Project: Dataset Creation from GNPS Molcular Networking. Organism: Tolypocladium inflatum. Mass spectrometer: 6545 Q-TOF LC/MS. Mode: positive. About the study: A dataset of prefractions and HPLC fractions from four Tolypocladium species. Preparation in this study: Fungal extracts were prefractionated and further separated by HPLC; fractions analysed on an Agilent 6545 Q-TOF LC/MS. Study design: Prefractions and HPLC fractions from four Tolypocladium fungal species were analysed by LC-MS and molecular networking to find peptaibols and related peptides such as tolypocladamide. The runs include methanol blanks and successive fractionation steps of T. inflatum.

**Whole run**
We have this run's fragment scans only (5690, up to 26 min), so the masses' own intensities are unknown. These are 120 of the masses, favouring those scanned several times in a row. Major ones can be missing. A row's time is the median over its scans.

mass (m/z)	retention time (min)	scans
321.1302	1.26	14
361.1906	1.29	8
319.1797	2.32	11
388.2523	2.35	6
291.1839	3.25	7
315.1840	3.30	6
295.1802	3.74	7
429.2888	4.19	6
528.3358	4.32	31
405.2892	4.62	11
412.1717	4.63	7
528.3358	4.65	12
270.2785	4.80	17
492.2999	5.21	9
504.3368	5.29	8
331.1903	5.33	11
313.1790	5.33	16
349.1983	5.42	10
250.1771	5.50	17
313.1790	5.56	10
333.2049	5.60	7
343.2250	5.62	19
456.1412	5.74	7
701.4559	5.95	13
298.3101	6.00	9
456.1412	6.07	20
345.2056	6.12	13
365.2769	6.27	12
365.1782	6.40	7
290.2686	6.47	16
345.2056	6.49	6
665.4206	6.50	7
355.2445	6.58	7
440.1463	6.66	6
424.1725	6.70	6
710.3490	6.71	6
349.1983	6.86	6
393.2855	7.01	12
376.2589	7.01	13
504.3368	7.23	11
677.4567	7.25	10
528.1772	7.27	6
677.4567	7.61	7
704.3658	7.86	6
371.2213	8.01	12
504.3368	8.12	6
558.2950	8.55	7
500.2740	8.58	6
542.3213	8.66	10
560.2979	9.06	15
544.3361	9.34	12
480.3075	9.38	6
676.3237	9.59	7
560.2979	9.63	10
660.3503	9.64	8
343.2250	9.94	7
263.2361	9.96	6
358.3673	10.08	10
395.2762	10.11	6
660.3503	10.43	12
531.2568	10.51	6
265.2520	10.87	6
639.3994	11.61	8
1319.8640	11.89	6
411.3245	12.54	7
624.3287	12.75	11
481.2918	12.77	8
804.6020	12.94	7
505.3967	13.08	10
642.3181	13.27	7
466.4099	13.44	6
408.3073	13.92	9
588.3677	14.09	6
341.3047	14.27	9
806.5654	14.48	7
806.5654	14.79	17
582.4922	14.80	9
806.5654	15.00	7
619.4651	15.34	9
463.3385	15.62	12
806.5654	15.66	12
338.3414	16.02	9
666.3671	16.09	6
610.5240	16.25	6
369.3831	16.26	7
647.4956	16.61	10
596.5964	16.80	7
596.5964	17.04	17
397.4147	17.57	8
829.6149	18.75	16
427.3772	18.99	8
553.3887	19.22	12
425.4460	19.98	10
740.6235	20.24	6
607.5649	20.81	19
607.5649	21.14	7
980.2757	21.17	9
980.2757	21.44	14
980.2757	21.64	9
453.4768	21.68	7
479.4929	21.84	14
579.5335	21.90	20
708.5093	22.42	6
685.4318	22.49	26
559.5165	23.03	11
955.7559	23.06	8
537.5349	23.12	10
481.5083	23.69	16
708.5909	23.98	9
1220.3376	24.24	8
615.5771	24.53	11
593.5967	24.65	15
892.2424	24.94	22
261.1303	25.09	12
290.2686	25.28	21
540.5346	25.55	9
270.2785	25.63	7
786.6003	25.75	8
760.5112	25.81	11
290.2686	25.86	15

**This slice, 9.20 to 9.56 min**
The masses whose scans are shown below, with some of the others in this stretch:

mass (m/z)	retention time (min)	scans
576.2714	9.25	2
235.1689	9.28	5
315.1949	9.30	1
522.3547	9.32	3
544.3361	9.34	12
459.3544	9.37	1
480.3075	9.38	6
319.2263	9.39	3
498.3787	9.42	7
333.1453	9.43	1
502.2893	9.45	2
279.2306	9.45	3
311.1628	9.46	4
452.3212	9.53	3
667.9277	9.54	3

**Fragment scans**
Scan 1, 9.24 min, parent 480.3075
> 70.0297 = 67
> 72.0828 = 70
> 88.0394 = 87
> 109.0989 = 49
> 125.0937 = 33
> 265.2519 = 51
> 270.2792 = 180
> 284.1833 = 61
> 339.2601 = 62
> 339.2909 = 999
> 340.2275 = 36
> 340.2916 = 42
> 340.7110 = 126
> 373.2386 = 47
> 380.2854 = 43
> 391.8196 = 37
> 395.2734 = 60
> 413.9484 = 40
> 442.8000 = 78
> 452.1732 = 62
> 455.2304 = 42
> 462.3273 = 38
LPE 18:1, C23H46NO7P, [M+H]+; lysophosphatidylethanolamine by its class-specific fragments.
Peak formulas, by exact mass:
70.0297: C3H4NO+
88.0394: C3H6NO2+
270.2792: C17H36NO+
339.2909: C21H39O3+ loss of C2H8NO4P

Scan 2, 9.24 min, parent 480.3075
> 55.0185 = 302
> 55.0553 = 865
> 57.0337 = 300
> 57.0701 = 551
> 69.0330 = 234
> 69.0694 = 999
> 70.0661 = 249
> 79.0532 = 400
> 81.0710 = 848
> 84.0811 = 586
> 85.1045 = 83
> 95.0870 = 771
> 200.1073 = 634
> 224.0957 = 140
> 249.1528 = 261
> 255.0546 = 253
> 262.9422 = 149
Best ion formula, uncertain: C23H47NO7P+.
Peak formulas, by exact mass:
55.0185: C3H3O+
55.0553: C4H7+
57.0337: C3H5O+
57.0701: C4H9+
69.0330: C4H5O+
69.0694: C5H9+
70.0661: C4H8N+
81.0710: C6H9+
84.0811: C5H10N+
200.1073: C13H14NO+
249.1528: C18H19N+•

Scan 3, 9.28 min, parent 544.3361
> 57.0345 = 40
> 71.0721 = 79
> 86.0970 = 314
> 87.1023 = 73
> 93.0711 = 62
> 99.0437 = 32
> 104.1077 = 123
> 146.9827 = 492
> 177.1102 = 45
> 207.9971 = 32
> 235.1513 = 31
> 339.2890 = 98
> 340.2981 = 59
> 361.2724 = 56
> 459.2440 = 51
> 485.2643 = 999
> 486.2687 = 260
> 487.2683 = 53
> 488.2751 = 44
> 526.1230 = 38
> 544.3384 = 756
Ion C26H52NNaO7P+, likely [M+Na]+ of C26H52NO7P; structure open. A better scan would help confirm this.
Peak formulas, by exact mass:
57.0345: C3H5O+
86.0970: C5H12N+
93.0711: C7H9+
104.1077: C5H14NO+
146.9827: C2H5NaO4P+
361.2724: C21H38NaO3+ loss of C5H14NO4P
485.2643: C23H43NaO7P+ loss of C3H9N
544.3384: C26H52NNaO7P+ precursor

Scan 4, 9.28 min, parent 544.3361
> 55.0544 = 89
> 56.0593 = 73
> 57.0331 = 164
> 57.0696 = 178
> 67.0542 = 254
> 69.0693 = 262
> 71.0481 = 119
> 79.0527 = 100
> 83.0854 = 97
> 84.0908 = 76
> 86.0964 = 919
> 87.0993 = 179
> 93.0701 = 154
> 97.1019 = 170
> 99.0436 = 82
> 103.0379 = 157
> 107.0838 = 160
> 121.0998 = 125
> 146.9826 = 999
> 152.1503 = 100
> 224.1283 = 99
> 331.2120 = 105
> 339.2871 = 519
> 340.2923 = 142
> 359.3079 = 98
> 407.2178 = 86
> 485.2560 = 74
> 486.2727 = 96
Likely the lipid LPC 18:1 (C26H52NO7P, [M+Na]+).
Peak formulas, by exact mass:
55.0544: C4H7+
57.0331: C3H5O+
57.0696: C4H9+
67.0542: C5H7+
69.0693: C5H9+
83.0854: C6H11+
86.0964: C5H12N+
93.0701: C7H9+
97.1019: C7H13+
99.0436: C5H7O2+
146.9826: C2H5NaO4P+
224.1283: C12H18NO3+
339.2871: C19H40NaO3+
407.2178: C17H37NaO7P+ loss of C9H15N

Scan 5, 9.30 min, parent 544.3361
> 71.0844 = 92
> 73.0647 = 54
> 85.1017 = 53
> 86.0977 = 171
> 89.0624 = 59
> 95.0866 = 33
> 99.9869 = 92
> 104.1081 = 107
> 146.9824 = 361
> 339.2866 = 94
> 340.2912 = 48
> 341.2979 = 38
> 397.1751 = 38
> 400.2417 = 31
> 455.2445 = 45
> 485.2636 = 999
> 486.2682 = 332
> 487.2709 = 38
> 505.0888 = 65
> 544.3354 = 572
Ion C26H52NNaO7P+, likely [M+Na]+ of C26H52NO7P; structure open. A better scan would help confirm this.
Peak formulas, by exact mass:
73.0647: C4H9O+
85.1017: C6H13+
104.1081: C5H14NO+
146.9824: C2H5NaO4P+
339.2866: C19H40NaO3+
485.2636: C23H43NaO7P+ loss of C3H9N
544.3354: C26H52NNaO7P+ precursor

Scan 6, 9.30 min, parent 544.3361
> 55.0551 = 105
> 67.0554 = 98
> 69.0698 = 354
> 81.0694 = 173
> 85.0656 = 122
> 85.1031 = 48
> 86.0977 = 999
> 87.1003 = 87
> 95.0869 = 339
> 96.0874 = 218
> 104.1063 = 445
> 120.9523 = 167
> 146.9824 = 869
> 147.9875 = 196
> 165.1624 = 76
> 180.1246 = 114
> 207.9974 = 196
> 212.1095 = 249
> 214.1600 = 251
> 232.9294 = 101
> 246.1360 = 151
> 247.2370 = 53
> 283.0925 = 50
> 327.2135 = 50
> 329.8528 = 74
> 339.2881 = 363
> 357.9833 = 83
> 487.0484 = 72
Ion formula C26H52NNaO7P+; adduct and structure open. Likely class: Glycerophospholipids.
Peak formulas, by exact mass:
55.0551: C4H7+
69.0698: C5H9+
81.0694: C6H9+
85.0656: C5H9O+
104.1063: C5H14NO+
146.9824: C2H5NaO4P+
214.1600: C15H20N+
283.0925: C8H21NaO7P+
339.2881: C19H40NaO3+

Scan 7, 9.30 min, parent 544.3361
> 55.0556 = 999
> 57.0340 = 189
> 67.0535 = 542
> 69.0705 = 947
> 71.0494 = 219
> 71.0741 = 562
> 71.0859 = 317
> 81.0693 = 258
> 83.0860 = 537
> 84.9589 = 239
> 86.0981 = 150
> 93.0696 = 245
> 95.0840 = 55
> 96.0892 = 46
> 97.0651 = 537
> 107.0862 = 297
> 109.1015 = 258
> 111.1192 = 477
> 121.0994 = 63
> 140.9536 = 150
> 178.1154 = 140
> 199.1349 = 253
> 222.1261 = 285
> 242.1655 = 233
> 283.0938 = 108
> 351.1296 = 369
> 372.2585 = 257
Best ion formula, uncertain: C26H52NNaO7P+. A better scan would help confirm this.
Peak formulas, by exact mass:
57.0340: C3H5O+
67.0535: C5H7+
69.0705: C5H9+
71.0494: C4H7O+
71.0859: C5H11+
81.0693: C6H9+
83.0860: C6H11+
93.0696: C7H9+
97.0651: C6H9O+
107.0862: C8H11+
109.1015: C8H13+

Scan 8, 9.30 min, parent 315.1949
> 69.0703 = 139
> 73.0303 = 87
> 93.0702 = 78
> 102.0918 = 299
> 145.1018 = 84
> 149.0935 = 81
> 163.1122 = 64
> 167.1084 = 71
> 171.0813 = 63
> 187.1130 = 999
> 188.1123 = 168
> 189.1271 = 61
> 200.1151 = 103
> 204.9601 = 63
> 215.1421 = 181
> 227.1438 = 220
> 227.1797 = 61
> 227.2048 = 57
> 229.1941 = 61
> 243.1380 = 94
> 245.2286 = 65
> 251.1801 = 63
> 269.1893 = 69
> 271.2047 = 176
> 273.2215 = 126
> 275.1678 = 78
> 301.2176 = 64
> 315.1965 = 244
Likely CC(C)c1ccc2c(c1)C(=O)CC1C(C)(C(=O)O)CCCC21C or a close isomer (C20H26O3, [M+H]+). Likely class: Prenol lipids.
Chance of each structure for C20H26O3 [M+H]+:
CC(C)c1ccc2c(c1)C(=O)CC1C(C)(C(=O)O)CCCC21C, p=0.43
not listed, p=0.57
Peak formulas, by exact mass:
69.0703: C5H9+
93.0702: C7H9+
145.1018: C11H13+ loss of C9H14O3
163.1122: C11H15O+ loss of C9H12O2
171.0813: C12H11O+ loss of C8H16O2
187.1130: C13H15O+ loss of C7H12O2
189.1271: C13H17O+ loss of C7H10O2
227.1438: C16H19O+ loss of C4H8O2
227.1797: C17H23+ loss of C3H4O3
243.1380: C16H19O2+ loss of C4H8O
251.1801: C19H23+ loss of CH2O2 + H2O
315.1965: C20H27O3+ precursor

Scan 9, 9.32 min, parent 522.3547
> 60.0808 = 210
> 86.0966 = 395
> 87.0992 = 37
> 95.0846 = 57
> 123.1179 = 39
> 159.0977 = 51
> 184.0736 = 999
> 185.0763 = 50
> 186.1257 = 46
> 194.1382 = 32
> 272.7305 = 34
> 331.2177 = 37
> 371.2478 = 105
Elutes with scan 4, and the two masses fit one molecule, C26H52NO7P, as [M+Na]+ there and [M+H]+ here. That would make the ion C26H53NO7P+.
Peak formulas, by exact mass:
60.0808: C3H10N+
86.0966: C5H12N+
184.0736: C5H15NO4P+

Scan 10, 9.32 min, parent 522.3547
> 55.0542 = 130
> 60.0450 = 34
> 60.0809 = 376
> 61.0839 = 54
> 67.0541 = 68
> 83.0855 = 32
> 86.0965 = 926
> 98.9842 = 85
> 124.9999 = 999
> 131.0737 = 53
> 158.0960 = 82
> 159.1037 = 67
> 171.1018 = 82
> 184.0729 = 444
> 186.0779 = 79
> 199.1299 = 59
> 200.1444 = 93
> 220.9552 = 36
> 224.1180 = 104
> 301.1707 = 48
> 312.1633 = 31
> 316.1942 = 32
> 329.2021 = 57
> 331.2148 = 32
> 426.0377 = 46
Comes out with scan 4, and the two masses fit one molecule, C26H52NO7P, as [M+Na]+ there and [M+H]+ here. So this ion is probably C26H53NO7P+.
Peak formulas, by exact mass:
55.0542: C4H7+
60.0809: C3H10N+
67.0541: C5H7+
86.0965: C5H12N+
98.9842: H4O4P+
124.9999: C2H6O4P+
158.0960: C11H12N+
171.1018: C9H15O3+
184.0729: C5H15NO4P+
200.1444: C14H18N+

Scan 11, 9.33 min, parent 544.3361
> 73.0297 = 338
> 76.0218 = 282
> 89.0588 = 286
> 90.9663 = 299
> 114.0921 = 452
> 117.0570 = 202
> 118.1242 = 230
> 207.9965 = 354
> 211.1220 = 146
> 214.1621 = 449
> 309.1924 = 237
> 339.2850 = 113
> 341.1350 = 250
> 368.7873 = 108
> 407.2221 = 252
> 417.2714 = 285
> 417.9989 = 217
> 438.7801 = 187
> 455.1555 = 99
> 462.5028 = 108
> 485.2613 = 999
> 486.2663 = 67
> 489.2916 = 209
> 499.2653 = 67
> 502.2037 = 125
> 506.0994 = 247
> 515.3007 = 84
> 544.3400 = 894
Best ion formula, uncertain: C26H52NNaO7P+.

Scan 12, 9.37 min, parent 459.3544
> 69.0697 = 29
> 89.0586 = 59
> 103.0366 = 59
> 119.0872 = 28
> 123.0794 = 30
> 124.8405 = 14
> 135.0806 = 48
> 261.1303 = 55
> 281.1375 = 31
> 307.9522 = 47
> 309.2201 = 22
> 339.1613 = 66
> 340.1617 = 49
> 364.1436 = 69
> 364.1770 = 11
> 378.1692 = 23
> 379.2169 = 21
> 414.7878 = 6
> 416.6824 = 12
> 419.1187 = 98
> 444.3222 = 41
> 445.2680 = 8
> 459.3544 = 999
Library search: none. No confident formula. Low-mass fragments fit 135.0806 C9H11O+, 69.0697 C5H9+.

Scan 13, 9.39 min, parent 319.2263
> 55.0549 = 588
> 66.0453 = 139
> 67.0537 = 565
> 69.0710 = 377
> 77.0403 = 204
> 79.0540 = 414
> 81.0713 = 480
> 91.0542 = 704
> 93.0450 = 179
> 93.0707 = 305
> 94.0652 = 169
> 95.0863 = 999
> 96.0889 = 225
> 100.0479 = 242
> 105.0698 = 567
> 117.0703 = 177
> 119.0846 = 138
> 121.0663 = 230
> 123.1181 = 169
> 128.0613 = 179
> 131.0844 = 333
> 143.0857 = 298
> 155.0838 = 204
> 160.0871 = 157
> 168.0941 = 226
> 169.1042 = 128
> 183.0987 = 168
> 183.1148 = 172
Ion formula C20H31O3+; adduct and structure open.
Peak formulas, by exact mass:
55.0549: C4H7+
67.0537: C5H7+
69.0710: C5H9+
79.0540: C6H7+
91.0542: C7H7+
93.0707: C7H9+
95.0863: C7H11+
105.0698: C8H9+
117.0703: C9H9+
123.1181: C9H15+ loss of C11H16O3
143.0857: C11H11+ loss of C9H20O3
168.0941: C13H12+•

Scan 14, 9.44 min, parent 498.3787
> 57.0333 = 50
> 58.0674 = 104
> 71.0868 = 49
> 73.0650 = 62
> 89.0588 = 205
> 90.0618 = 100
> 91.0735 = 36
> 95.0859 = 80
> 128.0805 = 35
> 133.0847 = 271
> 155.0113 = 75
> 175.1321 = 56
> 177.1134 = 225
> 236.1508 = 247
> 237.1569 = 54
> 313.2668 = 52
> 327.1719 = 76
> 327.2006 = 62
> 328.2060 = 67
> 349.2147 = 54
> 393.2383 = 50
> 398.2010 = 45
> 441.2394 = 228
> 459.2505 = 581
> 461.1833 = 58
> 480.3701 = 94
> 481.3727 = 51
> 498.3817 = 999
Best ion formula, uncertain: C28H52NO6+.

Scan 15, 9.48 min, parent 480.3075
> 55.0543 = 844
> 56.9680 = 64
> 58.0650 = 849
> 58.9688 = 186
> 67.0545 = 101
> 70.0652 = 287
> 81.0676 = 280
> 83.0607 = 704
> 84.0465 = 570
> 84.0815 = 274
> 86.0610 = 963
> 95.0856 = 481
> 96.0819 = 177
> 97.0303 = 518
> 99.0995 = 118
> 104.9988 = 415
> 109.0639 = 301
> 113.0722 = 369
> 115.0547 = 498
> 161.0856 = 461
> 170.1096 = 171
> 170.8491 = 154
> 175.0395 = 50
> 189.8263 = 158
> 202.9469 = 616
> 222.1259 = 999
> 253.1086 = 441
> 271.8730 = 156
Tentatively the lipid LPE 18:1 (C23H46NO7P, [M+H]+). A better scan would help confirm this.
Peak formulas, by exact mass:
55.0543: C4H7+
58.0650: C3H8N+
67.0545: C5H7+
70.0652: C4H8N+
84.0815: C5H10N+
86.0610: C4H8NO+
95.0856: C7H11+
96.0819: C6H10N+
115.0547: C9H7+
175.0395: C10H7O3+
222.1259: C9H21NO3P+

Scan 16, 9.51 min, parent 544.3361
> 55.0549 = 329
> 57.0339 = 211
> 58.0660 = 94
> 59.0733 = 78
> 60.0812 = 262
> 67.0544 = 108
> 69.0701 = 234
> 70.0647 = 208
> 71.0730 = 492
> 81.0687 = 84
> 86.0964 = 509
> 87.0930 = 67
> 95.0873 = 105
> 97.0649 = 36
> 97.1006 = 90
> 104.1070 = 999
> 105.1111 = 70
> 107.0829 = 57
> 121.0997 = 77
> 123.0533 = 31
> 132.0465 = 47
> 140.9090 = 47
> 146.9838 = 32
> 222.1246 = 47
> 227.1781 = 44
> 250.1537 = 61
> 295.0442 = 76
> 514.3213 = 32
Best ion formula, uncertain: C26H52NNaO7P+. Likely class: Glycerophospholipids.
Peak formulas, by exact mass:
55.0549: C4H7+
57.0339: C3H5O+
58.0660: C3H8N+
60.0812: C3H10N+
67.0544: C5H7+
69.0701: C5H9+
70.0647: C4H8N+
86.0964: C5H12N+
97.1006: C7H13+
104.1070: C5H14NO+

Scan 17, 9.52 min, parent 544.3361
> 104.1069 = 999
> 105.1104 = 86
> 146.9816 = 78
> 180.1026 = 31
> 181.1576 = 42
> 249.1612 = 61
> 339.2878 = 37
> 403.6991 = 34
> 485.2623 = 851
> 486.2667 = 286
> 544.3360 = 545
Ion formula C26H52NNaO7P+; adduct and structure open. A better scan would help confirm this.

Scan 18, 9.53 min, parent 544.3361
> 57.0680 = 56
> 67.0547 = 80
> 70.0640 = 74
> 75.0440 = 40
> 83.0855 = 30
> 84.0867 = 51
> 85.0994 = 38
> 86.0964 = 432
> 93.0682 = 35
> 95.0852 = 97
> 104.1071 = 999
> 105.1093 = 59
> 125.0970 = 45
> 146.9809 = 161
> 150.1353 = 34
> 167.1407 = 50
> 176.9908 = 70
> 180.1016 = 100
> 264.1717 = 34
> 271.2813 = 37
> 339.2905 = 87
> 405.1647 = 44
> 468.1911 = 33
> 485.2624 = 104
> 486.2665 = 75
[M+Na]+ of C26H52NO7P. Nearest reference: LPC 18:1; the fit is partial. Belongs to lysophosphatidylcholine.
Peak formulas, by exact mass:
83.0855: C6H11+
86.0964: C5H12N+
95.0852: C7H11+
104.1071: C5H14NO+
339.2905: C21H39O3+

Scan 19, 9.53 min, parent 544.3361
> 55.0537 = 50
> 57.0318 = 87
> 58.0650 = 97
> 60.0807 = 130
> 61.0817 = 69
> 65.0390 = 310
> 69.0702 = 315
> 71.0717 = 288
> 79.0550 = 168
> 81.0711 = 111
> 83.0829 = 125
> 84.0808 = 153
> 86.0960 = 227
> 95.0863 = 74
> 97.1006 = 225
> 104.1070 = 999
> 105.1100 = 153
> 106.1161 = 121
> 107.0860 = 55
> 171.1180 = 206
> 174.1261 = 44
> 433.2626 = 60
Likely the lipid LPC 18:1 (C26H52NO7P, [M+Na]+).
Peak formulas, by exact mass:
55.0537: C4H7+
58.0650: C3H8N+
60.0807: C3H10N+
65.0390: C5H5+
69.0702: C5H9+
79.0550: C6H7+
84.0808: C5H10N+
86.0960: C5H12N+
95.0863: C7H11+
97.1006: C7H13+
104.1070: C5H14NO+
107.0860: C8H11+
171.1180: C13H15+
174.1261: C10H17NNa+

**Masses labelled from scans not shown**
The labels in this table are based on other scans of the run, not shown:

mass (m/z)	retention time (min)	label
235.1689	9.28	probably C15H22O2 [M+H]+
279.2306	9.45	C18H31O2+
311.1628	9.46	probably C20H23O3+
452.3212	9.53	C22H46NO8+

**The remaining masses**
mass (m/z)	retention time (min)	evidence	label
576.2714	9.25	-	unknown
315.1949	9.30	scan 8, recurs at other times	likely CC(C)c1ccc2c(c1)C(=O)CC1C(C)(C(=O)O)CCCC21C or an isomer, C20H26O3 [M+H]+ (perhaps background, or a peak's tail)
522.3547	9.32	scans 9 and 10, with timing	probably [M+H]+ of the molecule that gives 544.3361 (likely LPC 18:1)
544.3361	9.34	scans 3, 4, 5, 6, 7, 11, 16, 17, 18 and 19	likely LPC 18:1, C26H52NO7P [M+Na]+
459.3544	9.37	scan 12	unknown
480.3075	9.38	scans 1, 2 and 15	LPE 18:1, C23H46NO7P [M+H]+
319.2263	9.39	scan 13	C20H31O3+
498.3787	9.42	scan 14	tentatively C28H52NO6+
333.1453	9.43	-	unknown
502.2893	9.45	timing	probably [M+Na]+ of the molecule that gives 480.3075 (LPE 18:1)
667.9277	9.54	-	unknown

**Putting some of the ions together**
- At 9.34 min, 2 masses probably come from one molecule, likely LPC 18:1 (C26H52NO7P): 544.3361 [M+Na]+ and 522.3547 [M+H]+.
- At 9.38 min, 2 masses probably come from one molecule, LPE 18:1 (C23H46NO7P): 480.3075 [M+H]+ and 502.2893 [M+Na]+.